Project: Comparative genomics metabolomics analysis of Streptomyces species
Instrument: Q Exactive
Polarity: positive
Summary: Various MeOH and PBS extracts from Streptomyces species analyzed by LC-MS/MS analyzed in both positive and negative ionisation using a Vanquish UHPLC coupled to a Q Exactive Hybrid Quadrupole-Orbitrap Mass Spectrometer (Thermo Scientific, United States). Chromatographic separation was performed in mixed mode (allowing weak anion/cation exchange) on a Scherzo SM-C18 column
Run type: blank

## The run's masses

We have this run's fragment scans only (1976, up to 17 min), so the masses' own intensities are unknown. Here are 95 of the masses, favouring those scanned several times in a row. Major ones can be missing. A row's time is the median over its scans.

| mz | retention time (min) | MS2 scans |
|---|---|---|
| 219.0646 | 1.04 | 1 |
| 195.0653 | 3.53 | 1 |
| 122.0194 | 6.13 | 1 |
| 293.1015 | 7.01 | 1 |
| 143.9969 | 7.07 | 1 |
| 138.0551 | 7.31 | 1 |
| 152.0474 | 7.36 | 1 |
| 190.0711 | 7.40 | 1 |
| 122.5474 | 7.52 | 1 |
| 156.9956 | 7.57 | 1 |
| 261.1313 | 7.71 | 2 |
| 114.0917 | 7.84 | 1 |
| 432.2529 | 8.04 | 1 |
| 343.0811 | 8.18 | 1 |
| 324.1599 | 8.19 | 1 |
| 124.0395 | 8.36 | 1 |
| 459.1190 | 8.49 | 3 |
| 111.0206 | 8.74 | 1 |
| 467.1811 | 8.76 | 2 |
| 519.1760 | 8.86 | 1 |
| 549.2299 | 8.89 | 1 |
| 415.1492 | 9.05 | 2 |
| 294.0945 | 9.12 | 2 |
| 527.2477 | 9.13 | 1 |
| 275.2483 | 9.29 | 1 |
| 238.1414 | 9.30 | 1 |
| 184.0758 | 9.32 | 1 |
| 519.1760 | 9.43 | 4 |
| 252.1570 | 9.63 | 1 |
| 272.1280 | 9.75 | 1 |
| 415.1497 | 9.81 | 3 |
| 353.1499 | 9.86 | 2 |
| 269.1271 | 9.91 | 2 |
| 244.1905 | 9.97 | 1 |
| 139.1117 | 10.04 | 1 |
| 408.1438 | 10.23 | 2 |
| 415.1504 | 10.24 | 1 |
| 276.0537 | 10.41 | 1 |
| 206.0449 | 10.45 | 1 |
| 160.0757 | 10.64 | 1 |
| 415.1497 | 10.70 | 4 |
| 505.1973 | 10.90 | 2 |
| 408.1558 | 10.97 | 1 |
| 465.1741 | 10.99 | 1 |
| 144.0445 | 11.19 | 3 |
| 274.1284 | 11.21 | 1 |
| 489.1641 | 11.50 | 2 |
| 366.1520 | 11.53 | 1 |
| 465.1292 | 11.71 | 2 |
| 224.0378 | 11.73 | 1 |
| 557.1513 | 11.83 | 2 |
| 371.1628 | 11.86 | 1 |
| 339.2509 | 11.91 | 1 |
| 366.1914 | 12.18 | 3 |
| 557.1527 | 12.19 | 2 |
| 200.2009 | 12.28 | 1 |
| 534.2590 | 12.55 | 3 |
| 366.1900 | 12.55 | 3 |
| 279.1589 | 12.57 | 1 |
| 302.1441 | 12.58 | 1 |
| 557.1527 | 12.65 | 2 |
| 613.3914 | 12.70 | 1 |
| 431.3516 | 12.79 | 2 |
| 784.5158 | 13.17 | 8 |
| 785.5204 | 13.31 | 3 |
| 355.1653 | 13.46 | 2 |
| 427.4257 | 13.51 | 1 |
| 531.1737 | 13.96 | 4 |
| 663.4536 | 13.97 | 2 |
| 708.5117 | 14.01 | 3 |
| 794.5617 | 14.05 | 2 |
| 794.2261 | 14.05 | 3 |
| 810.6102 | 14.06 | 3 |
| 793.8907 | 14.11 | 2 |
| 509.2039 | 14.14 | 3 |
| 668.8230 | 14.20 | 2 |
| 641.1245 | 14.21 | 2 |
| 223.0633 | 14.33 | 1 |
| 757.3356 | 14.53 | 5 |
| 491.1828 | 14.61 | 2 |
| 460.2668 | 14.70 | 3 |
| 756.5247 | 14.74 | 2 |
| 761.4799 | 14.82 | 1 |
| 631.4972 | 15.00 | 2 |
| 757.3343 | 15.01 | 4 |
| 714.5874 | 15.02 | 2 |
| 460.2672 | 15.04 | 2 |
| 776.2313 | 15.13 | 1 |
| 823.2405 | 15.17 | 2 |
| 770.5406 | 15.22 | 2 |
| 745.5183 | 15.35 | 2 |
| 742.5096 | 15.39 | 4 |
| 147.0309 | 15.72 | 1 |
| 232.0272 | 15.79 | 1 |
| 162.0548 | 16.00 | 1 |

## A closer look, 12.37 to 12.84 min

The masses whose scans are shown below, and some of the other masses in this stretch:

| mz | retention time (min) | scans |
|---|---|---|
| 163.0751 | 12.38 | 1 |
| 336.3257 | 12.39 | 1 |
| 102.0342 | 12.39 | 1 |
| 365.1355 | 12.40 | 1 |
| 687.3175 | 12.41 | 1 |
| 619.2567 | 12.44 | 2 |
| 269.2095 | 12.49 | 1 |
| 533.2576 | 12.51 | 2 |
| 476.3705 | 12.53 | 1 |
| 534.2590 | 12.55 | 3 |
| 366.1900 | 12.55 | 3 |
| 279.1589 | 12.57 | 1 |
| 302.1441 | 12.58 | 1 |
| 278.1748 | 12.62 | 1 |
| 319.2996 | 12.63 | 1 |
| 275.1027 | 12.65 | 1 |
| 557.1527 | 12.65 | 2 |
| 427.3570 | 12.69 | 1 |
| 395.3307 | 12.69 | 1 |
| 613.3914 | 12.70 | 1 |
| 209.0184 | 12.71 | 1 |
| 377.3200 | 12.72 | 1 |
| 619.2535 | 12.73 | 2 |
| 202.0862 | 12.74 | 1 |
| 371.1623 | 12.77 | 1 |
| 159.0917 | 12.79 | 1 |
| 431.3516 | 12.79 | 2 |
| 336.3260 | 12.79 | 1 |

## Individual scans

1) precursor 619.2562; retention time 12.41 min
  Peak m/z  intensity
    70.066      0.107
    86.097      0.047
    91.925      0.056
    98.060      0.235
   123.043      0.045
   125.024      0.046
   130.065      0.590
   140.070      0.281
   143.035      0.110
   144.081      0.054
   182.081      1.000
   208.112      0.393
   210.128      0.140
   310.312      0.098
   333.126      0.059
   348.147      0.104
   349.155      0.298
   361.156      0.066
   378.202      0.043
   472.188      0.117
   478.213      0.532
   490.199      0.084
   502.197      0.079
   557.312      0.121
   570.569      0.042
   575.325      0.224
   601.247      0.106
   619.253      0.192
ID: Neutral losses: H2O to 601.247. Fragments with one fitting formula: 144.081 C10H10N+, 130.065 C9H8N+, 98.060 C5H8NO+.

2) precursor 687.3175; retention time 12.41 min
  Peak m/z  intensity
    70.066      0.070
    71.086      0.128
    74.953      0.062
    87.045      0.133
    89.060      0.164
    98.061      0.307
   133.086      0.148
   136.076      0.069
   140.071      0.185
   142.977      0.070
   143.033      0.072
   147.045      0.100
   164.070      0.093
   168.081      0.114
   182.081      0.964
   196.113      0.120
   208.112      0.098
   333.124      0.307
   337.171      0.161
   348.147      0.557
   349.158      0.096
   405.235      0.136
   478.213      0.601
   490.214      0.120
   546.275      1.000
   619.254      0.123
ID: Fragments with one fitting formula: 140.071 C7H10NO2+, 136.076 C8H10NO+, 133.086 C6H13O3+, 98.061 C5H8NO+, 89.060 C4H9O2+, 87.045 C4H7O2+, 71.086 C5H11+, 70.066 C4H8N+.

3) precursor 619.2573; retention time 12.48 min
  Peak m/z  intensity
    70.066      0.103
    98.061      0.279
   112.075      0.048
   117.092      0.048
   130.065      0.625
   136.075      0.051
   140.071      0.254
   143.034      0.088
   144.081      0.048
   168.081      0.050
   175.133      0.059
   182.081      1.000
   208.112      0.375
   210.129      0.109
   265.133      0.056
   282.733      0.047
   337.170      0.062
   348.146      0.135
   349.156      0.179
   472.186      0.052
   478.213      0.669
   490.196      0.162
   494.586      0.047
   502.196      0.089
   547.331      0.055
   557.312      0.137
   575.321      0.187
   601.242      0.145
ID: Fragments with one fitting formula: 143.034 C6H7O4+, 140.071 C7H10NO2+, 130.065 C9H8N+, 98.061 C5H8NO+, 70.066 C4H8N+.

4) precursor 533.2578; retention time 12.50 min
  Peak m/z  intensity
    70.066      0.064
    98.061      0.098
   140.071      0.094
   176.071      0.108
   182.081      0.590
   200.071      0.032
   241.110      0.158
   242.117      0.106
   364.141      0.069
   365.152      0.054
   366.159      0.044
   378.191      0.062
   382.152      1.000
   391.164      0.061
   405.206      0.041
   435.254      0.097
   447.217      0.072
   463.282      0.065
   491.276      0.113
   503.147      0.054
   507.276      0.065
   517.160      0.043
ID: Likely formula C24H38N4O8 ([M+Na]+, ion C24H38N4NaO8+). Another ion of the same compound would help confirm this. Estimated probability 0.80.
Annotated peaks:
  70.066 C4H8N+
  98.061 C5H8NO+
  140.071 C7H10NO2+
  176.071 C10H10NO2+
  182.081 C9H12NO3+
  241.110 C13H13N4O+
  242.117 C13H14N4O+•
  364.141 C18H22NO7+
  382.152 C21H22N2O5+•

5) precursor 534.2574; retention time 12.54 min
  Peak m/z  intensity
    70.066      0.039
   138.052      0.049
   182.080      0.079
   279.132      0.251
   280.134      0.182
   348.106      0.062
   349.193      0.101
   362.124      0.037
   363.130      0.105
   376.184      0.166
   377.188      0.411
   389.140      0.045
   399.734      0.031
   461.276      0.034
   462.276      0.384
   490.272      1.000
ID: Candidate ion formulas, none certain: C21H46NO10P2+ 0.08.

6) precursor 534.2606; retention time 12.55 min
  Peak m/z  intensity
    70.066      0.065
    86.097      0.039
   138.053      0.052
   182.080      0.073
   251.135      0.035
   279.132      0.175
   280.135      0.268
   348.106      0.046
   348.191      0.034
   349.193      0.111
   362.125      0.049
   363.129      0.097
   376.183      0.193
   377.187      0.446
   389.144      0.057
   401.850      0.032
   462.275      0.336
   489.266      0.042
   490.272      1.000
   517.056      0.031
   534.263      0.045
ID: Neutral losses: CO2 to 490.272. Fragments with one fitting formula: 70.066 C4H8N+.

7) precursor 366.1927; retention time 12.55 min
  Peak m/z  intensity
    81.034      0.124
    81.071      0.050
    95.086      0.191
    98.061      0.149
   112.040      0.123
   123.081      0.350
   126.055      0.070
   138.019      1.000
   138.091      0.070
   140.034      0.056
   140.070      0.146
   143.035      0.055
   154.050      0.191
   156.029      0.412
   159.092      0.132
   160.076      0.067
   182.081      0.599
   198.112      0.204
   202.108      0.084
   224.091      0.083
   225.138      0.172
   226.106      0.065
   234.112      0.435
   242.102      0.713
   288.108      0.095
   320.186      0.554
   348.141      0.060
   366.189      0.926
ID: Fragments with one fitting formula: 159.092 C10H11N2+, 154.050 C7H8NO3+, 143.035 C6H7O4+, 140.034 C6H6NO3+, 138.091 C8H12NO+, 126.055 C6H8NO2+, 123.081 C8H11O+, 112.040 C5H6NO2+, 98.061 C5H8NO+, 95.086 C7H11+, 81.034 C5H5O+.

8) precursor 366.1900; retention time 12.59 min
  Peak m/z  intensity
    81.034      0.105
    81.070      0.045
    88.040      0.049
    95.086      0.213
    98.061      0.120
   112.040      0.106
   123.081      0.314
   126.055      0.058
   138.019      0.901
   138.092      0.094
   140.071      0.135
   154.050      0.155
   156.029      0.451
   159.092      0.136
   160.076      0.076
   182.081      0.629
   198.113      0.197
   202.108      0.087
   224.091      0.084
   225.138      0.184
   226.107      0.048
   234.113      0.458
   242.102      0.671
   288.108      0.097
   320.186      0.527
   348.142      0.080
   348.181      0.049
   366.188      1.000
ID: Candidate ion formulas, none certain: C19H28NO6+ 0.77. The first would be C19H27NO6 as [M+H]+. Under C19H28NO6+: fragment formulas: 348.181 C19H26NO5+, 320.186 C18H26NO4+, 242.102 C11H16NO5+, 234.113 C13H16NO3+, 224.091 C11H14NO4+, 202.108 C9H16NO4+, 198.113 C10H16NO3+, 182.081 C9H12NO3+, 160.076 C10H10NO+, 156.029 C6H6NO4+, 154.050 C7H8NO3+, 140.071 C7H10NO2+, 138.092 C8H12NO+, 138.019 C6H4NO3+, 126.055 C6H8NO2+, 123.081 C8H11O+, 112.040 C5H6NO2+, 98.061 C5H8NO+, 95.086 C7H11+, 88.040 C3H6NO2+, 81.070 C6H9+, 81.034 C5H5O+. Neutral losses: CH2O2 to 320.186.

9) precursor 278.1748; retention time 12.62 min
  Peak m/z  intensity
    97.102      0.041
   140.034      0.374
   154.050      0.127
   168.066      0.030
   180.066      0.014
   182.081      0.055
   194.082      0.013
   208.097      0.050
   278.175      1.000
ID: C16H23NO3, seen as [M+H]+. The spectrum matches 2-hydroxy-6,6a,8,10-tetramethyl-6,7,8,9,10,10a-hexahydroisochromeno[4,3-c]pyridin-1-one, C1(C)CC(C)C2c3c(ccn(O)c3=O)OC(C)C2(C)C1 (MSI level 2). Belongs to Benzopyrans.
Annotated peaks:
  140.034 C6H6NO3+
  154.050 C7H8NO3+
  168.066 C8H10NO3+
  180.066 C9H10NO3+
  182.081 C9H12NO3+
  194.082 C10H12NO3+
  208.097 C11H14NO3+
  278.175 precursor

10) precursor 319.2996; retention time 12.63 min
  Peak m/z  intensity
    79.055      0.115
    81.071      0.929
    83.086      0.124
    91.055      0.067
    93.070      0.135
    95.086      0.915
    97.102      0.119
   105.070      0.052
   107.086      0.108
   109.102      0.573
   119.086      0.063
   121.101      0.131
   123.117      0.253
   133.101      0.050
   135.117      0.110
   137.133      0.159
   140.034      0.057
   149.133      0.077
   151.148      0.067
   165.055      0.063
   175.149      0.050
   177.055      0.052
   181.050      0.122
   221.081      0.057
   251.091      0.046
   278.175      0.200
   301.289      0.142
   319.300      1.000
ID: Likely formula C22H40O2 ([M+H-H2O]+, ion C22H39O+). Estimated probability 0.81. Likely class: Fatty Acyls.
Annotated peaks:
  79.055 C6H7+
  81.071 C6H9+
  83.086 C6H11+
  91.055 C7H7+
  93.070 C7H9+
  95.086 C7H11+
  97.102 C7H13+
  105.070 C8H9+
  107.086 C8H11+
  109.102 C8H13+
  119.086 C9H11+
  121.101 C9H13+
  123.117 C9H15+
  133.101 C10H13+
  135.117 C10H15+
  137.133 C10H17+
  149.133 C11H17+
  151.148 C11H19+
  175.149 C13H19+
  301.289 C22H37+
  319.300 precursor

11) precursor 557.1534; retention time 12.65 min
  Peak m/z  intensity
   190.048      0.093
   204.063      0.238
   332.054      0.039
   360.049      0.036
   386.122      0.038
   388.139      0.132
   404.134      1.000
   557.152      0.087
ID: Candidate ion formulas, none certain: C28H26N2NaO9+ 0.10.

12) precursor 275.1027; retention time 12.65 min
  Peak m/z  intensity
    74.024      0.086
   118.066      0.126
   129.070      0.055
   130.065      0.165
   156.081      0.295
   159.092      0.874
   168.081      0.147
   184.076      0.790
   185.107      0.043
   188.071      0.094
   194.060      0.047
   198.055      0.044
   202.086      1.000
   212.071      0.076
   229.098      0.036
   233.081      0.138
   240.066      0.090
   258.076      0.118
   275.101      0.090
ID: C14H15N2O4+ fits the precursor's mass; [M+H]+ of C14H14N2O4. Structure not assigned.
Annotated peaks:
  74.024 C2H4NO2+
  118.066 C8H8N+
  129.070 C10H9+
  130.065 C9H8N+
  156.081 C11H10N+
  159.092 C10H11N2+
  168.081 C12H10N+
  184.076 C12H10NO+
  185.107 C12H13N2+
  188.071 C11H10NO2+
  194.060 C13H8NO+
  198.055 C12H8NO2+
  202.086 C12H12NO2+
  212.071 C13H10NO2+
  233.081 C13H13O4+
  240.066 C14H10NO3+
  258.076 C14H12NO4+
  275.101 precursor

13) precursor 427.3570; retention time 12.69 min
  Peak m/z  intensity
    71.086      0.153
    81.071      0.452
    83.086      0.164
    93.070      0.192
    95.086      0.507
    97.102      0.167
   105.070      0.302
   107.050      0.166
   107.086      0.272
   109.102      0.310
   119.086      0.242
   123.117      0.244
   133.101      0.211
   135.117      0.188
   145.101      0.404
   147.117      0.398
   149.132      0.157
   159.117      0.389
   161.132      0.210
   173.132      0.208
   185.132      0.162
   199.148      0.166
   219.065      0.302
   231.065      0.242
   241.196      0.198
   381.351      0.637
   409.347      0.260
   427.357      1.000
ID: Ion formula C29H47O2+; adduct and structure open. Estimated probability 0.97.
Annotated peaks:
  71.086 C5H11+
  81.071 C6H9+
  83.086 C6H11+
  93.070 C7H9+
  95.086 C7H11+
  97.102 C7H13+
  105.070 C8H9+
  107.050 C7H7O+
  107.086 C8H11+
  109.102 C8H13+
  119.086 C9H11+
  123.117 C9H15+
  133.101 C10H13+
  135.117 C10H15+
  145.101 C11H13+
  147.117 C11H15+
  149.132 C11H17+
  159.117 C12H15+
  161.132 C12H17+
  173.132 C13H17+
  185.132 C14H17+
  199.148 C15H19+
  241.196 C18H25+
  409.347 C29H45O+
  427.357 precursor

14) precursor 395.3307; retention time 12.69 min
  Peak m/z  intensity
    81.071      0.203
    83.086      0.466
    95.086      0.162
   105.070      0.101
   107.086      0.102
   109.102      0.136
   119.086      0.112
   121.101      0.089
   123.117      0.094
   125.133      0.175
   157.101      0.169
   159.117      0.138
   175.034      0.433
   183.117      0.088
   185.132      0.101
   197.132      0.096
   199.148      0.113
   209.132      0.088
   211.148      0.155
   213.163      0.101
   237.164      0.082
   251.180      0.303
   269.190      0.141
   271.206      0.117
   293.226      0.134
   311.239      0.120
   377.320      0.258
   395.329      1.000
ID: Neutral losses: H2O to 377.320. Fragments with one fitting formula: 159.117 C12H15+, 157.101 C12H13+, 125.133 C9H17+, 123.117 C9H15+, 121.101 C9H13+, 119.086 C9H11+, 109.102 C8H13+, 107.086 C8H11+, 105.070 C8H9+, 95.086 C7H11+, 83.086 C6H11+, 81.071 C6H9+.

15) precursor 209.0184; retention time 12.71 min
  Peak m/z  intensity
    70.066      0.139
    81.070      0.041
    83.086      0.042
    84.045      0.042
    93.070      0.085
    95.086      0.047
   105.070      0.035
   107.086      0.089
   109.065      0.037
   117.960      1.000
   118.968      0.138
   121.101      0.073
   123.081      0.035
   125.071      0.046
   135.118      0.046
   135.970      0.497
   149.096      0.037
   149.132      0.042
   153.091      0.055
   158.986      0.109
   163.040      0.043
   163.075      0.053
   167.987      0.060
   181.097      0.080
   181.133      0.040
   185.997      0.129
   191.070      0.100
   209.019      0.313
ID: Not annotated.

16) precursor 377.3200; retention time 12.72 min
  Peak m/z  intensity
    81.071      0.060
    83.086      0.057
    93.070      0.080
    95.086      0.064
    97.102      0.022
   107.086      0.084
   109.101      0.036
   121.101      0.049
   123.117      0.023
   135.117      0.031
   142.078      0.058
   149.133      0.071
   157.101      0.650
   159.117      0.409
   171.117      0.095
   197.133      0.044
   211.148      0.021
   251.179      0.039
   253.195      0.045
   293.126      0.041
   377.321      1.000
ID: Best ion formula, uncertain: C28H41+. Estimated probability 0.75.
Annotated peaks:
  81.071 C6H9+
  83.086 C6H11+
  93.070 C7H9+
  95.086 C7H11+
  107.086 C8H11+
  109.101 C8H13+
  121.101 C9H13+
  135.117 C10H15+
  149.133 C11H17+
  157.101 C12H13+
  159.117 C12H15+
  171.117 C13H15+
  197.133 C15H17+
  251.179 C19H23+
  253.195 C19H25+
  377.321 precursor

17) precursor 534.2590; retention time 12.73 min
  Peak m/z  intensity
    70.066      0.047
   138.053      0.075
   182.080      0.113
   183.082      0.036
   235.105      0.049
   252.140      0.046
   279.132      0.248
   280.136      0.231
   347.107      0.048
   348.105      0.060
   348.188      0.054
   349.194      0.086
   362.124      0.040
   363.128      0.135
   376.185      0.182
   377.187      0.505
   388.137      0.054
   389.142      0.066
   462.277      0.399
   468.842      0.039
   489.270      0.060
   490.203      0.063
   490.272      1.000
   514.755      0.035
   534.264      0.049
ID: Neutral losses: CO2 to 490.272.

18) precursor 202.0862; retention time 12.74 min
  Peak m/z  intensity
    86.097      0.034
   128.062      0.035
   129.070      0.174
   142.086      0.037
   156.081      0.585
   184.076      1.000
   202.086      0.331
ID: Level 4: C12H11NO2 | [M+H]+.
Annotated peaks:
  129.070 C10H9+
  156.081 C11H10N+
  184.076 C12H10NO+
  202.086 precursor

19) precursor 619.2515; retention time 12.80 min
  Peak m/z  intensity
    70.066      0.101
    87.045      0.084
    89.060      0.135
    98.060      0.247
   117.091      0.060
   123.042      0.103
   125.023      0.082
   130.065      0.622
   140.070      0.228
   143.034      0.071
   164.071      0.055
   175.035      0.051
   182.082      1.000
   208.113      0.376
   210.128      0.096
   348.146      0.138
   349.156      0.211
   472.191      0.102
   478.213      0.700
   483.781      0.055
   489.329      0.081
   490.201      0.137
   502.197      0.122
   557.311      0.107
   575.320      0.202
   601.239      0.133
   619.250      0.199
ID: Candidate ion formulas, none certain: C30H39N2O12+ 0.16. Fragments with one fitting formula: 130.065 C9H8N+, 125.023 C6H5O3+, 117.091 C6H13O2+, 98.060 C5H8NO+, 89.060 C4H9O2+.

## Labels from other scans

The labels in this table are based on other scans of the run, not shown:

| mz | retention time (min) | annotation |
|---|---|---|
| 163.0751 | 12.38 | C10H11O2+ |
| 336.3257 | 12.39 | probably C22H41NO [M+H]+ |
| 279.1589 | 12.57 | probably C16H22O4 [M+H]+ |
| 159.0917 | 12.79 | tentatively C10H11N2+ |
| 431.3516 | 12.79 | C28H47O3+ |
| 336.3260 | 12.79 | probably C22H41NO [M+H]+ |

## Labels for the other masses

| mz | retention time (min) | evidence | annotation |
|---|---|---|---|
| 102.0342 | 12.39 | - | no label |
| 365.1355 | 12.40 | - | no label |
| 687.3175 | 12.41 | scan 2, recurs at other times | no label (perhaps background, or a peak's tail) |
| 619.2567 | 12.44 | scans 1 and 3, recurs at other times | no label (perhaps background, or a peak's tail) |
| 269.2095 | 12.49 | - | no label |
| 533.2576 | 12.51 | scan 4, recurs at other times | probably C24H38N4O8 [M+Na]+ (perhaps background, or a peak's tail) |
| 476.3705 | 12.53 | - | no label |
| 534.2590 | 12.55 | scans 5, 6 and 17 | no label |
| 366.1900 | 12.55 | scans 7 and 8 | no label |
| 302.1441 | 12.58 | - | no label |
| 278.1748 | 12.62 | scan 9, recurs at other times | putatively 2-hydroxy-6,6a,8,10-tetramethyl-6,7,8,9,10,10a-hexahydroisochromeno[4,3-c]pyridin-1-one, C16H23NO3 [M+H]+ (perhaps background, or a peak's tail) |
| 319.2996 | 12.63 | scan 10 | probably C22H40O2 [M+H-H2O]+ |
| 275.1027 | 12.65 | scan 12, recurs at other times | probably C14H14N2O4 [M+H]+ (perhaps background, or a peak's tail) |
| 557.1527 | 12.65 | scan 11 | no label |
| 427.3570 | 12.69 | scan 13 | C29H47O2+ |
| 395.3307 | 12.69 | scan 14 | no label |
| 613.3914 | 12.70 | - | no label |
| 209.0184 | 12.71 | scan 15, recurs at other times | no label (perhaps background, or a peak's tail) |
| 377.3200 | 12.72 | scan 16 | tentatively C28H41+ |
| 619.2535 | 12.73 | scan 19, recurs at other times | no label (perhaps background, or a peak's tail) |
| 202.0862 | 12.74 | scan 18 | probably C12H11NO2 [M+H]+ |
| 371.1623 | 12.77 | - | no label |